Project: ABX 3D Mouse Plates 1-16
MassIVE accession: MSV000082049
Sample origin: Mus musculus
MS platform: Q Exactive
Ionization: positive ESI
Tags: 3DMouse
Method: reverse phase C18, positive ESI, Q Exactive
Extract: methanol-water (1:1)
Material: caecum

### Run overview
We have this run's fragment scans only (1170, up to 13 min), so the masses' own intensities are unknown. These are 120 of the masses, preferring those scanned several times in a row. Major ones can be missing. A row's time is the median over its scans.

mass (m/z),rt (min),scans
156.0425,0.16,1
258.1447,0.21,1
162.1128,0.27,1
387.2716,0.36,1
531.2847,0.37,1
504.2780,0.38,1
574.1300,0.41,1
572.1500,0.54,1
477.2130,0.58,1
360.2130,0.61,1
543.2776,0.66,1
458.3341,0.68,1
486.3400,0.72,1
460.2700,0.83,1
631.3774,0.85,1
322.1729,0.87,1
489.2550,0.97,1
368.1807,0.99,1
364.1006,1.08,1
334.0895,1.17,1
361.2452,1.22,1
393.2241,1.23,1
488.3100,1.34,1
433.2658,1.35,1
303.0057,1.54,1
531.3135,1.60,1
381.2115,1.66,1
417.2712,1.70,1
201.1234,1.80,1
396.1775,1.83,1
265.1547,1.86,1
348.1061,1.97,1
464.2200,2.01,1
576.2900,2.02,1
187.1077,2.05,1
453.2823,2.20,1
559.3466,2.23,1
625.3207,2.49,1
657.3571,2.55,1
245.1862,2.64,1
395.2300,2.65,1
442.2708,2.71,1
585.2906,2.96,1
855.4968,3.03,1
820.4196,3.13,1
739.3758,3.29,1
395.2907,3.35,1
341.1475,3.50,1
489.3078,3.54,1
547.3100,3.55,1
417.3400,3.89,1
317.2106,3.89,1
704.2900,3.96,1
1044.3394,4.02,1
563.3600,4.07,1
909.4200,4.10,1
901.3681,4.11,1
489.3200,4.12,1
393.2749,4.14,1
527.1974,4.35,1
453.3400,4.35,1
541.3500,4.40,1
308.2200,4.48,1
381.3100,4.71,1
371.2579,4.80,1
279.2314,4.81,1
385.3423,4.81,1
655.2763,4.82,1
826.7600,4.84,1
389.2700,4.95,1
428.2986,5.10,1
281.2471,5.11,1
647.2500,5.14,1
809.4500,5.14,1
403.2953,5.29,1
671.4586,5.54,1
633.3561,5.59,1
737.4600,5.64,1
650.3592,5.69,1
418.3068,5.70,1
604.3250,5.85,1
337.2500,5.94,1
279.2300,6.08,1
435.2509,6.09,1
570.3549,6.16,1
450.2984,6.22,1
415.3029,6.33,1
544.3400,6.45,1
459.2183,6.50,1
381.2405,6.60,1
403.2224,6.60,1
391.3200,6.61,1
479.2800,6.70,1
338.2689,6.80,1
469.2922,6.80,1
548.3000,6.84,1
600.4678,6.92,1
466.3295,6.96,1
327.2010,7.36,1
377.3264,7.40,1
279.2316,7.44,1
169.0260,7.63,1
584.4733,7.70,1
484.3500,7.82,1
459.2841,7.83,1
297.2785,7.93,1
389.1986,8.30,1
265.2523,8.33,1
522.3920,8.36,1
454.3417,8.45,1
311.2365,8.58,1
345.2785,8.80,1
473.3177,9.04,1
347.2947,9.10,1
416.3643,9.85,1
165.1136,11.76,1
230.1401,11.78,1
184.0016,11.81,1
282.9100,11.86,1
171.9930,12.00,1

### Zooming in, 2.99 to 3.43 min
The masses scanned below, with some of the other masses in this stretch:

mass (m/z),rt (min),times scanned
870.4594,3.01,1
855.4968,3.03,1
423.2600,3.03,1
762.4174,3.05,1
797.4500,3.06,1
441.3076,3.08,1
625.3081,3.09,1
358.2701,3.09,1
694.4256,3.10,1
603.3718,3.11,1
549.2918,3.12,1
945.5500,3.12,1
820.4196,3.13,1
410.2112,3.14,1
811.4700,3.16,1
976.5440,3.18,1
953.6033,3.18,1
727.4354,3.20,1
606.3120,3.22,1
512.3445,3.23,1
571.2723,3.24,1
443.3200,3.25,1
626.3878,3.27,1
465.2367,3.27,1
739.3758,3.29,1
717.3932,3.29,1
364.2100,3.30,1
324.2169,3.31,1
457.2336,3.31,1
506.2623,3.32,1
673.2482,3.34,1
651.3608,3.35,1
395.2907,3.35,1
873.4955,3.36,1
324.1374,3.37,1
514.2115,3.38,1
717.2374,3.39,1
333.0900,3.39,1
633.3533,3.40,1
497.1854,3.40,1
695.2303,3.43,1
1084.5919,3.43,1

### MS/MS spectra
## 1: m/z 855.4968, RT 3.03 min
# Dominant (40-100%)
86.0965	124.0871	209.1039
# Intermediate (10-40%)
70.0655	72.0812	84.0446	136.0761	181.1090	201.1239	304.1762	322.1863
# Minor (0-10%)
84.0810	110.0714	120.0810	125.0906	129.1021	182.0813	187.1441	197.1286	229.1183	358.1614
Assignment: Low-mass fragments fit 136.0761 C8H10NO+, 124.0871 C6H10N3+, 120.0810 C8H10N+, 110.0714 C5H8N3+, 86.0965 C5H12N+, 84.0446 C4H6NO+, 72.0812 C4H10N+, 70.0655 C4H8N+. Possible markers: 136.0761 (tyrosine immonium), 86.0965 (leucine or isoleucine immonium), 70.0655 (proline immonium).

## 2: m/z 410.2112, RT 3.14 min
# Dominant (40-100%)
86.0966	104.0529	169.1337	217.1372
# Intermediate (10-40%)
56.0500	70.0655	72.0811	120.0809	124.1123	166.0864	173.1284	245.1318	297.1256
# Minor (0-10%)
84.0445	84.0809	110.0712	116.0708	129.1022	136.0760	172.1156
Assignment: [M+H]+ of C20H31N3O4S; a weak lead is Ile-Met-Phe, CCC(C)C(N)C(=O)NC(CCSC)C(=O)NC(Cc1ccccc1)C(=O)O or something close to it.
Ranked candidates for C20H31N3O4S [M+H]+:
0.12 Ile-Met-Phe, CCC(C)C(N)C(=O)NC(CCSC)C(=O)NC(Cc1ccccc1)C(=O)O
0.07 Leu-Met-Phe, CSCCC(NC(=O)C(N)CC(C)C)C(=O)NC(Cc1ccccc1)C(=O)O
0.81 none of these
Peaks:
217.1372: C10H21N2OS+ (loss of C10H11NO3)
173.1284: C8H17N2O2+
172.1156: C9H18NS+
169.1337: C9H17N2O+
166.0864: C9H12NO2+
136.0760: C8H10NO+
124.1123: C8H14N+
120.0809: C8H10N+
116.0708: C5H10NO2+
110.0712: C5H8N3+
104.0529: C4H10NS+
86.0966: C5H12N+
84.0809: C5H10N+
84.0445: C4H6NO+
72.0811: C4H10N+
70.0655: C4H8N+
56.0500: C3H6N+

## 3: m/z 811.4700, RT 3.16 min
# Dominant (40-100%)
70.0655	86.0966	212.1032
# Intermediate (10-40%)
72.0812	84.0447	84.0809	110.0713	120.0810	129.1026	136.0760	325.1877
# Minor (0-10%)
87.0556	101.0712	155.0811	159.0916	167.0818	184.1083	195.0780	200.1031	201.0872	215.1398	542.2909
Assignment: Low-mass fragments fit 167.0818 C8H11N2O2+, 136.0760 C8H10NO+, 120.0810 C8H10N+, 110.0713 C5H8N3+, 101.0712 C4H9N2O+, 86.0966 C5H12N+, 84.0809 C5H10N+, 84.0447 C4H6NO+, 72.0812 C4H10N+, 70.0655 C4H8N+. Possible markers: 110.0713 (histidine immonium), 86.0966 (leucine or isoleucine immonium), 84.0447 (glutamate or glutamine fragment).

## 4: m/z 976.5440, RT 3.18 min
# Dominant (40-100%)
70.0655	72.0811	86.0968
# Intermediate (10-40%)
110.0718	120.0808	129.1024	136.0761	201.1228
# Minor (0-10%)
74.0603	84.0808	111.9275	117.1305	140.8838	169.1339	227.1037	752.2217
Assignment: Low-mass fragments fit 169.1339 C9H17N2O+, 136.0761 C8H10NO+, 120.0808 C8H10N+, 86.0968 C5H12N+, 84.0808 C5H10N+, 74.0603 C3H8NO+, 72.0811 C4H10N+, 70.0655 C4H8N+. Possible markers: 136.0761 (tyrosine immonium), 86.0968 (leucine or isoleucine immonium), 70.0655 (proline immonium).

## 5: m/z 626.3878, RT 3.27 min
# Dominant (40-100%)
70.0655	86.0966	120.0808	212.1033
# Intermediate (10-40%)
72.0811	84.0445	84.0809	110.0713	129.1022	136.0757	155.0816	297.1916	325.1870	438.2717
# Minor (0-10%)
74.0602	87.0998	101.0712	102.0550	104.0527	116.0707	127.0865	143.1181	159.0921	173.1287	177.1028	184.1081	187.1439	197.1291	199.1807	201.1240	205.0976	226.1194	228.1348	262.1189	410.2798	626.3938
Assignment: [M+H]+ of C29H51N7O8; a weak lead is CCC(C)C(NC(=O)CNC(=O)C(CC(C)C)NC(=O)C1CCCN1)C(=O)NC(C(=O)NCC(=O)NCC(=O)O)C(C)CC or something close to it.
Peaks:
626.3938: precursor
438.2717: C21H36N5O5+ (loss of C8H16N2O3)
262.1189: C13H16N3O3+
228.1348: C10H18N3O3+
226.1194: C10H16N3O3+
212.1033: C9H14N3O3+
205.0976: C11H13N2O2+
201.1240: C9H17N2O3+
199.1807: C11H23N2O+
197.1291: C10H17N2O2+
187.1439: C9H19N2O2+
184.1081: C8H14N3O2+
177.1028: C10H13N2O+
173.1287: C8H17N2O2+
159.0921: C10H11N2+
155.0816: C7H11N2O2+
143.1181: C7H15N2O+
136.0757: C8H10NO+
127.0865: C6H11N2O+
120.0808: C8H10N+
116.0707: C5H10NO2+
110.0713: C5H8N3+
102.0550: C4H8NO2+
101.0712: C4H9N2O+
86.0966: C5H12N+
84.0809: C5H10N+
84.0445: C4H6NO+
74.0602: C3H8NO+
72.0811: C4H10N+
70.0655: C4H8N+

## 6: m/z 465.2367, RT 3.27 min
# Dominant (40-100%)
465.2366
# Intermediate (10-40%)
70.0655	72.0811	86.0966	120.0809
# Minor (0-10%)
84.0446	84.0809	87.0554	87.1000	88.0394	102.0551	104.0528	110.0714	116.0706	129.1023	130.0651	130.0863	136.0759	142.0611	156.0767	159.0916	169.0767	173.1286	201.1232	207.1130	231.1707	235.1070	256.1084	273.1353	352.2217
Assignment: Tentative composition C25H34N2NaO5+. Another ion of the same compound would help confirm this.
Peaks:
465.2366: precursor
273.1353: C17H18N2Na+ (loss of C8H16O5)
235.1070: C12H15N2O3+
231.1707: C11H23N2O3+
207.1130: C11H15N2O2+
201.1232: C9H17N2O3+
173.1286: C8H17N2O2+
169.0767: C11H9N2+
159.0916: C10H11N2+
136.0759: C8H10NO+
130.0863: C6H12NO2+
130.0651: C9H8N+
120.0809: C8H10N+
116.0706: C5H10NO2+
102.0551: C4H8NO2+
88.0394: C3H6NO2+
87.0554: C3H7N2O+
86.0966: C5H12N+
84.0809: C5H10N+
84.0446: C4H6NO+
72.0811: C4H10N+
70.0655: C4H8N+

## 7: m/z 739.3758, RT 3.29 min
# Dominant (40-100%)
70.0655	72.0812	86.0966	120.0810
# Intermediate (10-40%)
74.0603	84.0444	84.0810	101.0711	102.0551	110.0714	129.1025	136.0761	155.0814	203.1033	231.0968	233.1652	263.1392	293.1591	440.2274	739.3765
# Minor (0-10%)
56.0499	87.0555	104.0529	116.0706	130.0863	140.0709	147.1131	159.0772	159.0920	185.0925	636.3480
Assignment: Tentative composition C34H52N8NaO9+. Another ion of the same compound would help confirm this.
Peaks:
739.3765: precursor
636.3480: C31H47N7NaO6+ (loss of C3H5NO3)
263.1392: C14H19N2O3+
233.1652: C14H21N2O+
185.0925: C8H13N2O3+
159.0920: C10H11N2+
159.0772: C6H11N2O3+
155.0814: C7H11N2O2+
147.1131: C6H15N2O2+
140.0709: C7H10NO2+
136.0761: C8H10NO+
130.0863: C6H12NO2+
120.0810: C8H10N+
116.0706: C5H10NO2+
110.0714: C5H8N3+
102.0551: C4H8NO2+
101.0711: C4H9N2O+
87.0555: C3H7N2O+
86.0966: C5H12N+
84.0810: C5H10N+
84.0444: C4H6NO+
74.0603: C3H8NO+
72.0812: C4H10N+
70.0655: C4H8N+
56.0499: C3H6N+

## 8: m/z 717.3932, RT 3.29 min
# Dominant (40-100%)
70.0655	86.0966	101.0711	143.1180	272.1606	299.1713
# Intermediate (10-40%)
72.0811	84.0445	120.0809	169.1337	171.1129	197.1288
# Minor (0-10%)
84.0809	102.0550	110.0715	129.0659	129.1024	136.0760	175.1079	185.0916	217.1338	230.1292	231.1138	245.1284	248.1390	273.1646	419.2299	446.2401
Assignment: Ion C34H53N8O9+, likely [M+H]+ of C34H52N8O9; structure open.
Peaks:
272.1606: C12H22N3O4+
248.1390: C13H18N3O2+
245.1284: C14H17N2O2+
231.1138: C13H15N2O2+
230.1292: C13H16N3O+
217.1338: C13H17N2O+
197.1288: C10H17N2O2+
185.0916: C8H13N2O3+
175.1079: C7H15N2O3+
171.1129: C8H15N2O2+
169.1337: C9H17N2O+
143.1180: C7H15N2O+
136.0760: C8H10NO+
129.0659: C5H9N2O2+
120.0809: C8H10N+
110.0715: C5H8N3+
102.0550: C4H8NO2+
101.0711: C4H9N2O+
86.0966: C5H12N+
84.0809: C5H10N+
84.0445: C4H6NO+
72.0811: C4H10N+
70.0655: C4H8N+

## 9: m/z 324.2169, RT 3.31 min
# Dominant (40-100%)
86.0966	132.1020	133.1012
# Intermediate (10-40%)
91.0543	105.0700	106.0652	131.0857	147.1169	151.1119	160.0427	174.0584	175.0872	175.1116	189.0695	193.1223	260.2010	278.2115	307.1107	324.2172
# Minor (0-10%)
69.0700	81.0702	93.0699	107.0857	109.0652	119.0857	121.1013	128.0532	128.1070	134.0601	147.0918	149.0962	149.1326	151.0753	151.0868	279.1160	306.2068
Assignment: Likely JA-L-Ile, CCC=CCC1C(=O)CCC1CC(=O)NC(C(=O)O)C(C)CC or a close isomer (C18H29NO4, [M+H]+).
Peaks:
324.2172: precursor
306.2068: C18H28NO3+ (loss of H2O)
278.2115: C17H28NO2+ (loss of CH2O2)
260.2010: C17H26NO+ (loss of CH2O2 + H2O)
193.1223: C12H17O2+ (loss of C6H13NO2)
175.1116: C12H15O+ (loss of C6H15NO3)
151.1119: C10H15O+ (loss of C8H15NO3)
151.0753: C9H11O2+ (loss of C9H19NO2)
149.1326: C11H17+ (loss of C7H13NO4)
149.0962: C10H13O+ (loss of C8H17NO3)
147.1169: C11H15+ (loss of C7H15NO4)
134.0601: C8H8NO+ (loss of C10H22O3)
133.1012: C10H13+ (loss of C8H17NO4)
132.1020: C6H14NO2+ (loss of C12H16O2)
131.0857: C10H11+ (loss of C8H19NO4)
128.1070: C7H14NO+ (loss of C11H16O3)
121.1013: C9H13+
119.0857: C9H11+
109.0652: C7H9O+
107.0857: C8H11+
106.0652: C7H8N+
105.0700: C8H9+
93.0699: C7H9+
91.0543: C7H7+
86.0966: C5H12N+
81.0702: C6H9+
69.0700: C5H9+

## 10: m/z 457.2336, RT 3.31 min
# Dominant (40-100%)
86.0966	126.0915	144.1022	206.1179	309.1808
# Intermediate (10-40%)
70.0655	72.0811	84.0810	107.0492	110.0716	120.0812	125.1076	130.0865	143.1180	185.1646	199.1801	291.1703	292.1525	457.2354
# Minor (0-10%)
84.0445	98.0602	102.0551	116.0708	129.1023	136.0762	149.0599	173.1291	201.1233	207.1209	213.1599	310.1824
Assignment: Tentative composition C25H33N2O6+.
Ranked candidates for C25H32N2O6 [M+H]+:
0.12 O=C(O)CCCN(CCCNC(=O)CCc1ccc(O)cc1)C(=O)CCc1ccc(O)cc1 (in silico)
0.88 none of these
Peaks:
457.2354: precursor
309.1808: C16H25N2O4+ (loss of C9H8O2)
291.1703: C16H23N2O3+ (loss of C9H10O3)
213.1599: C11H21N2O2+
206.1179: C12H16NO2+
201.1233: C9H17N2O3+
199.1801: C11H23N2O+
185.1646: C10H21N2O+
173.1291: C8H17N2O2+
149.0599: C9H9O2+
144.1022: C7H14NO2+
143.1180: C7H15N2O+
136.0762: C8H10NO+
130.0865: C6H12NO2+
126.0915: C7H12NO+
125.1076: C7H13N2+
120.0812: C8H10N+
116.0708: C5H10NO2+
107.0492: C7H7O+
102.0551: C4H8NO2+
98.0602: C5H8NO+
86.0966: C5H12N+
84.0810: C5H10N+
84.0445: C4H6NO+
72.0811: C4H10N+
70.0655: C4H8N+

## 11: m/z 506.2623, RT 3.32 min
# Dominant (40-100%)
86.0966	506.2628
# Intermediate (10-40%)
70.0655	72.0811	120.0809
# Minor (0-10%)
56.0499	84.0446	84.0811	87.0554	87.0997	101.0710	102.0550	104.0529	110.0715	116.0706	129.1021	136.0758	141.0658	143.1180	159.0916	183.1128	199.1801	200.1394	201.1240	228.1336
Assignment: Tentative composition C20H44NO11S+. Another ion of the same compound would help confirm this.
Peaks:
506.2628: precursor
136.0758: C8H10NO+
120.0809: C8H10N+
116.0706: C5H10NO2+
104.0529: C4H10NS+
102.0550: C4H8NO2+
86.0966: C5H12N+
84.0811: C5H10N+
84.0446: C4H6NO+
72.0811: C4H10N+
70.0655: C4H8N+
56.0499: C3H6N+

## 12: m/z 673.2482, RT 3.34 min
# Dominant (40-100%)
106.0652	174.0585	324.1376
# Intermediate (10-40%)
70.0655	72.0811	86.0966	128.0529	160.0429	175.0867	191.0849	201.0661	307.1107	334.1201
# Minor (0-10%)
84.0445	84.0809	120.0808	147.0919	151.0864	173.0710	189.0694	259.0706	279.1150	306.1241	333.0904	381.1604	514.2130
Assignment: [M+H]+ of C31H40N6O7S2; a weak lead is CC1(C)SC(CNC(=O)C(NC(=O)C(NC(=O)C(N)c2ccccc2)C2NC(C(=O)O)C(C)(C)S2)c2ccccc2)NC1C(=O)O or something close to it.
Peaks:
514.2130: C25H32N5O5S+ (loss of C6H9NO2S)
175.0867: C10H11N2O+
174.0585: C7H12NO2S+
173.0710: C10H9N2O+
160.0429: C6H10NO2S+
151.0864: C8H11N2O+
147.0919: C9H11N2+
128.0529: C6H10NS+
120.0808: C8H10N+
106.0652: C7H8N+
86.0966: C5H12N+
84.0809: C5H10N+
84.0445: C4H6NO+
72.0811: C4H10N+
70.0655: C4H8N+

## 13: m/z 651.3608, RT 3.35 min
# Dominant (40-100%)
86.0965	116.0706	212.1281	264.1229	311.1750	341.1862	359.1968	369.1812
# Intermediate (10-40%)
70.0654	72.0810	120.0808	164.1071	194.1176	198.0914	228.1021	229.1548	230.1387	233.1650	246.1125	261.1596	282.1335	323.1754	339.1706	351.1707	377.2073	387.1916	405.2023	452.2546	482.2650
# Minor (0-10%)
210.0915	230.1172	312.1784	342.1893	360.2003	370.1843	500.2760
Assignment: Tentative composition C32H51N4O10+.
Peaks:
500.2760: C27H38N3O6+ (loss of C5H13NO4)
405.2023: C21H29N2O6+
387.1916: C21H27N2O5+
377.2073: C20H29N2O5+
369.1812: C21H25N2O4+
359.1968: C20H27N2O4+
351.1707: C21H23N2O3+
341.1862: C20H25N2O3+
339.1706: C20H23N2O3+
323.1754: C20H23N2O2+
311.1750: C19H23N2O2+
282.1335: C14H20NO5+
264.1229: C14H18NO4+
261.1596: C15H21N2O2+
246.1125: C14H16NO3+
233.1650: C14H21N2O+
230.1387: C11H20NO4+
230.1172: C14H16NO2+
229.1548: C11H21N2O3+
228.1021: C14H14NO2+
212.1281: C11H18NO3+
210.0915: C14H12NO+
198.0914: C13H12NO+
194.1176: C11H16NO2+
164.1071: C10H14NO+
120.0808: C8H10N+
116.0706: C5H10NO2+
86.0965: C5H12N+
72.0810: C4H10N+
70.0654: C4H8N+

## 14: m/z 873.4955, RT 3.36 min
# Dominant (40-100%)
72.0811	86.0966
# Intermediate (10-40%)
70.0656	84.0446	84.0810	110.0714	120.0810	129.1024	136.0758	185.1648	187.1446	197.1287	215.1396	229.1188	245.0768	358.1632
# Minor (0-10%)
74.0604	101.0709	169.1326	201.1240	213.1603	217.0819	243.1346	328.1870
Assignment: Tentative composition C39H69N8O14+.
Peaks:
245.0768: C9H13N2O6+
217.0819: C8H13N2O5+
215.1396: C10H19N2O3+
213.1603: C11H21N2O2+
201.1240: C9H17N2O3+
197.1287: C10H17N2O2+
187.1446: C9H19N2O2+
185.1648: C10H21N2O+
136.0758: C8H10NO+
120.0810: C8H10N+
110.0714: C5H8N3+
101.0709: C4H9N2O+
86.0966: C5H12N+
84.0810: C5H10N+
84.0446: C4H6NO+
74.0604: C3H8NO+
72.0811: C4H10N+
70.0656: C4H8N+

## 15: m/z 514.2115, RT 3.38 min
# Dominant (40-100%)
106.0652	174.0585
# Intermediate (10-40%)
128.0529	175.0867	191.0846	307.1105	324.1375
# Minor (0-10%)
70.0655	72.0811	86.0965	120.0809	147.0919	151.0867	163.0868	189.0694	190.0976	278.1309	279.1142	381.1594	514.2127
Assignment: Ion C25H32N5O5S+, likely [M+H]+ of C25H31N5O5S; structure open.
Ranked candidates for C25H31N5O5S [M+H]+:
0.11 CC1(C)SC(CNC(=O)C(NC(=O)CNC(=O)C(N)c2ccccc2)c2ccccc2)NC1C(=O)O (in silico)
0.89 none of these
Peaks:
514.2127: precursor
381.1594: C17H25N4O4S+ (loss of C8H7NO)
307.1105: C15H19N2O3S+
279.1142: C17H15N2O2+
191.0846: C7H15N2O2S+
190.0976: C10H12N3O+
175.0867: C10H11N2O+
174.0585: C7H12NO2S+
163.0868: C9H11N2O+
151.0867: C8H11N2O+
147.0919: C9H11N2+
128.0529: C6H10NS+
120.0809: C8H10N+
106.0652: C7H8N+
86.0965: C5H12N+
72.0811: C4H10N+
70.0655: C4H8N+

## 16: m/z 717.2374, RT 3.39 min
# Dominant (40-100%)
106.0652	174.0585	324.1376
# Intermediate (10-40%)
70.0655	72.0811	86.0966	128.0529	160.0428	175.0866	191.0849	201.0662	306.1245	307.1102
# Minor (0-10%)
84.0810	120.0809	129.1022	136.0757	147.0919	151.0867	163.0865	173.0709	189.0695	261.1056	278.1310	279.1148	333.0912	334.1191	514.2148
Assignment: Tentative composition C32H41N6O9S2+.
Peaks:
175.0866: C10H11N2O+
174.0585: C7H12NO2S+
173.0709: C10H9N2O+
163.0865: C9H11N2O+
160.0428: C6H10NO2S+
151.0867: C8H11N2O+
147.0919: C9H11N2+
136.0757: C8H10NO+
128.0529: C6H10NS+
120.0809: C8H10N+
106.0652: C7H8N+
86.0966: C5H12N+
84.0810: C5H10N+
72.0811: C4H10N+
70.0655: C4H8N+

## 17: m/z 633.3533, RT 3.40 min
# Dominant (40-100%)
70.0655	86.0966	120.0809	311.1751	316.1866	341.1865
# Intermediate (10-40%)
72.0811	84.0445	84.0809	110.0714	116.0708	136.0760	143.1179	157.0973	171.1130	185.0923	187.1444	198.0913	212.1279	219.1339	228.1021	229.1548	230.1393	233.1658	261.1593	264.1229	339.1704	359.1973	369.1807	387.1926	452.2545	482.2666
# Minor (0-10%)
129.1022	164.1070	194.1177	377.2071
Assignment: Low-mass fragments fit 157.0973 C7H13N2O2+, 136.0760 C8H10NO+, 120.0809 C8H10N+, 116.0708 C5H10NO2+, 110.0714 C5H8N3+, 86.0966 C5H12N+, 84.0809 C5H10N+, 84.0445 C4H6NO+, 72.0811 C4H10N+, 70.0655 C4H8N+. Possible markers: 120.0809 (phenylalanine immonium), 110.0714 (histidine immonium), 86.0966 (leucine or isoleucine immonium).

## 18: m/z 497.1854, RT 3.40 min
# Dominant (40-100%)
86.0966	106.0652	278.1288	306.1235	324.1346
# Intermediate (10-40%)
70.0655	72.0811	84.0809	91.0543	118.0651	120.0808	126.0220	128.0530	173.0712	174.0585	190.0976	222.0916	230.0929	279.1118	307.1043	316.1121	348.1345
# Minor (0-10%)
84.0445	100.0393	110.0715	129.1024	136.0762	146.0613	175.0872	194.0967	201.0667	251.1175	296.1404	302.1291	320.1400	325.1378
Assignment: Tentative composition C25H29N4O5S+. Another ion of the same compound would help confirm this.
Peaks:
348.1345: C20H18N3O3+ (loss of C5H11NO2S)
324.1346: C18H18N3O3+ (loss of C7H11NO2S)
320.1400: C19H18N3O2+ (loss of C6H11NO3S)
307.1043: C13H15N4O5+ (loss of C12H14S)
306.1235: C18H16N3O2+ (loss of C7H13NO3S)
302.1291: C19H16N3O+ (loss of C6H13NO4S)
296.1404: C17H18N3O2+
279.1118: C9H19N4O4S+
278.1288: C17H16N3O+
230.0929: C12H12N3O2+
201.0667: C11H9N2O2+
190.0976: C10H12N3O+
175.0872: C10H11N2O+
174.0585: C7H12NO2S+
173.0712: C10H9N2O+
136.0762: C8H10NO+
128.0530: C6H10NS+
126.0220: C2H8NO3S+
120.0808: C8H10N+
118.0651: C8H8N+
110.0715: C5H8N3+
106.0652: C7H8N+
100.0393: C4H6NO2+
91.0543: C7H7+
86.0966: C5H12N+
84.0809: C5H10N+
84.0445: C4H6NO+
72.0811: C4H10N+
70.0655: C4H8N+

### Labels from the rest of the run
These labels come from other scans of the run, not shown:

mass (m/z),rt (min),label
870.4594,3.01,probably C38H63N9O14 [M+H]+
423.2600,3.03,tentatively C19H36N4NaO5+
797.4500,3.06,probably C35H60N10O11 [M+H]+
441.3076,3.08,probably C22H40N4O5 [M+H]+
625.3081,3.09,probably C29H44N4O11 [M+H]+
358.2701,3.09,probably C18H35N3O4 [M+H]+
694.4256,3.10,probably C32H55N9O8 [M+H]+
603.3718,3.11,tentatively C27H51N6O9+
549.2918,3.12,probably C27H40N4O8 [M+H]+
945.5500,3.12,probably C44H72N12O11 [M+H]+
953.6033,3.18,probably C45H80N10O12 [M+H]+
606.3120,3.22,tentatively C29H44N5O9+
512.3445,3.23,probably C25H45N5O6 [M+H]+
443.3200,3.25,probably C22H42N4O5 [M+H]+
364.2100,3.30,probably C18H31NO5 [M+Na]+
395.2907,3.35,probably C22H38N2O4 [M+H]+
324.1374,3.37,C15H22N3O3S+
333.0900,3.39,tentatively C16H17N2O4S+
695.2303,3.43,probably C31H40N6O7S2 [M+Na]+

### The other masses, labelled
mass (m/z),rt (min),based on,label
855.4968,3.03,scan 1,unknown
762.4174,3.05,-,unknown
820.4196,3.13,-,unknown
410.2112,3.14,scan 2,"tentatively Ile-Met-Phe or an isomer, C20H31N3O4S [M+H]+"
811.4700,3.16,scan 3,unknown
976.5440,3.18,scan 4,unknown
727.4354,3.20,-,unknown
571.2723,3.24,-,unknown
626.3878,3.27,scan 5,"tentatively CCC(C)C(NC(=O)CNC(=O)C(CC(C)C)NC(=O)C1CCCN1)C(=O)NC(C(=O)NCC(=O)NCC(=O)O)C(C)CC or an isomer, C29H51N7O8 [M+H]+"
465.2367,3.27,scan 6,tentatively C25H34N2NaO5+
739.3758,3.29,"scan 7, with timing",probably [M+Na]+ of the molecule that gives 717.3932 (C34H52N8O9)
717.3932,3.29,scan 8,probably C34H52N8O9 [M+H]+
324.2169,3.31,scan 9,"likely JA-L-Ile or an isomer, C18H29NO4 [M+H]+"
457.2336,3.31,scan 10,tentatively C25H33N2O6+
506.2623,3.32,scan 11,tentatively C20H44NO11S+
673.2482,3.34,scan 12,"tentatively CC1(C)SC(CNC(=O)C(NC(=O)C(NC(=O)C(N)c2ccccc2)C2NC(C(=O)O)C(C)(C)S2)c2ccccc2)NC1C(=O)O or an isomer, C31H40N6O7S2 [M+H]+"
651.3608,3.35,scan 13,tentatively C32H51N4O10+
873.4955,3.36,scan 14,tentatively C39H69N8O14+
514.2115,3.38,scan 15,probably C25H31N5O5S [M+H]+
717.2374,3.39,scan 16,tentatively C32H41N6O9S2+
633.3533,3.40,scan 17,unknown
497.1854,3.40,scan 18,tentatively C25H29N4O5S+
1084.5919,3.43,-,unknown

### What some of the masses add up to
- At 3.29 min, 2 masses probably come from one molecule, C34H52N8O9: 717.3932 [M+H]+ and 739.3758 [M+Na]+.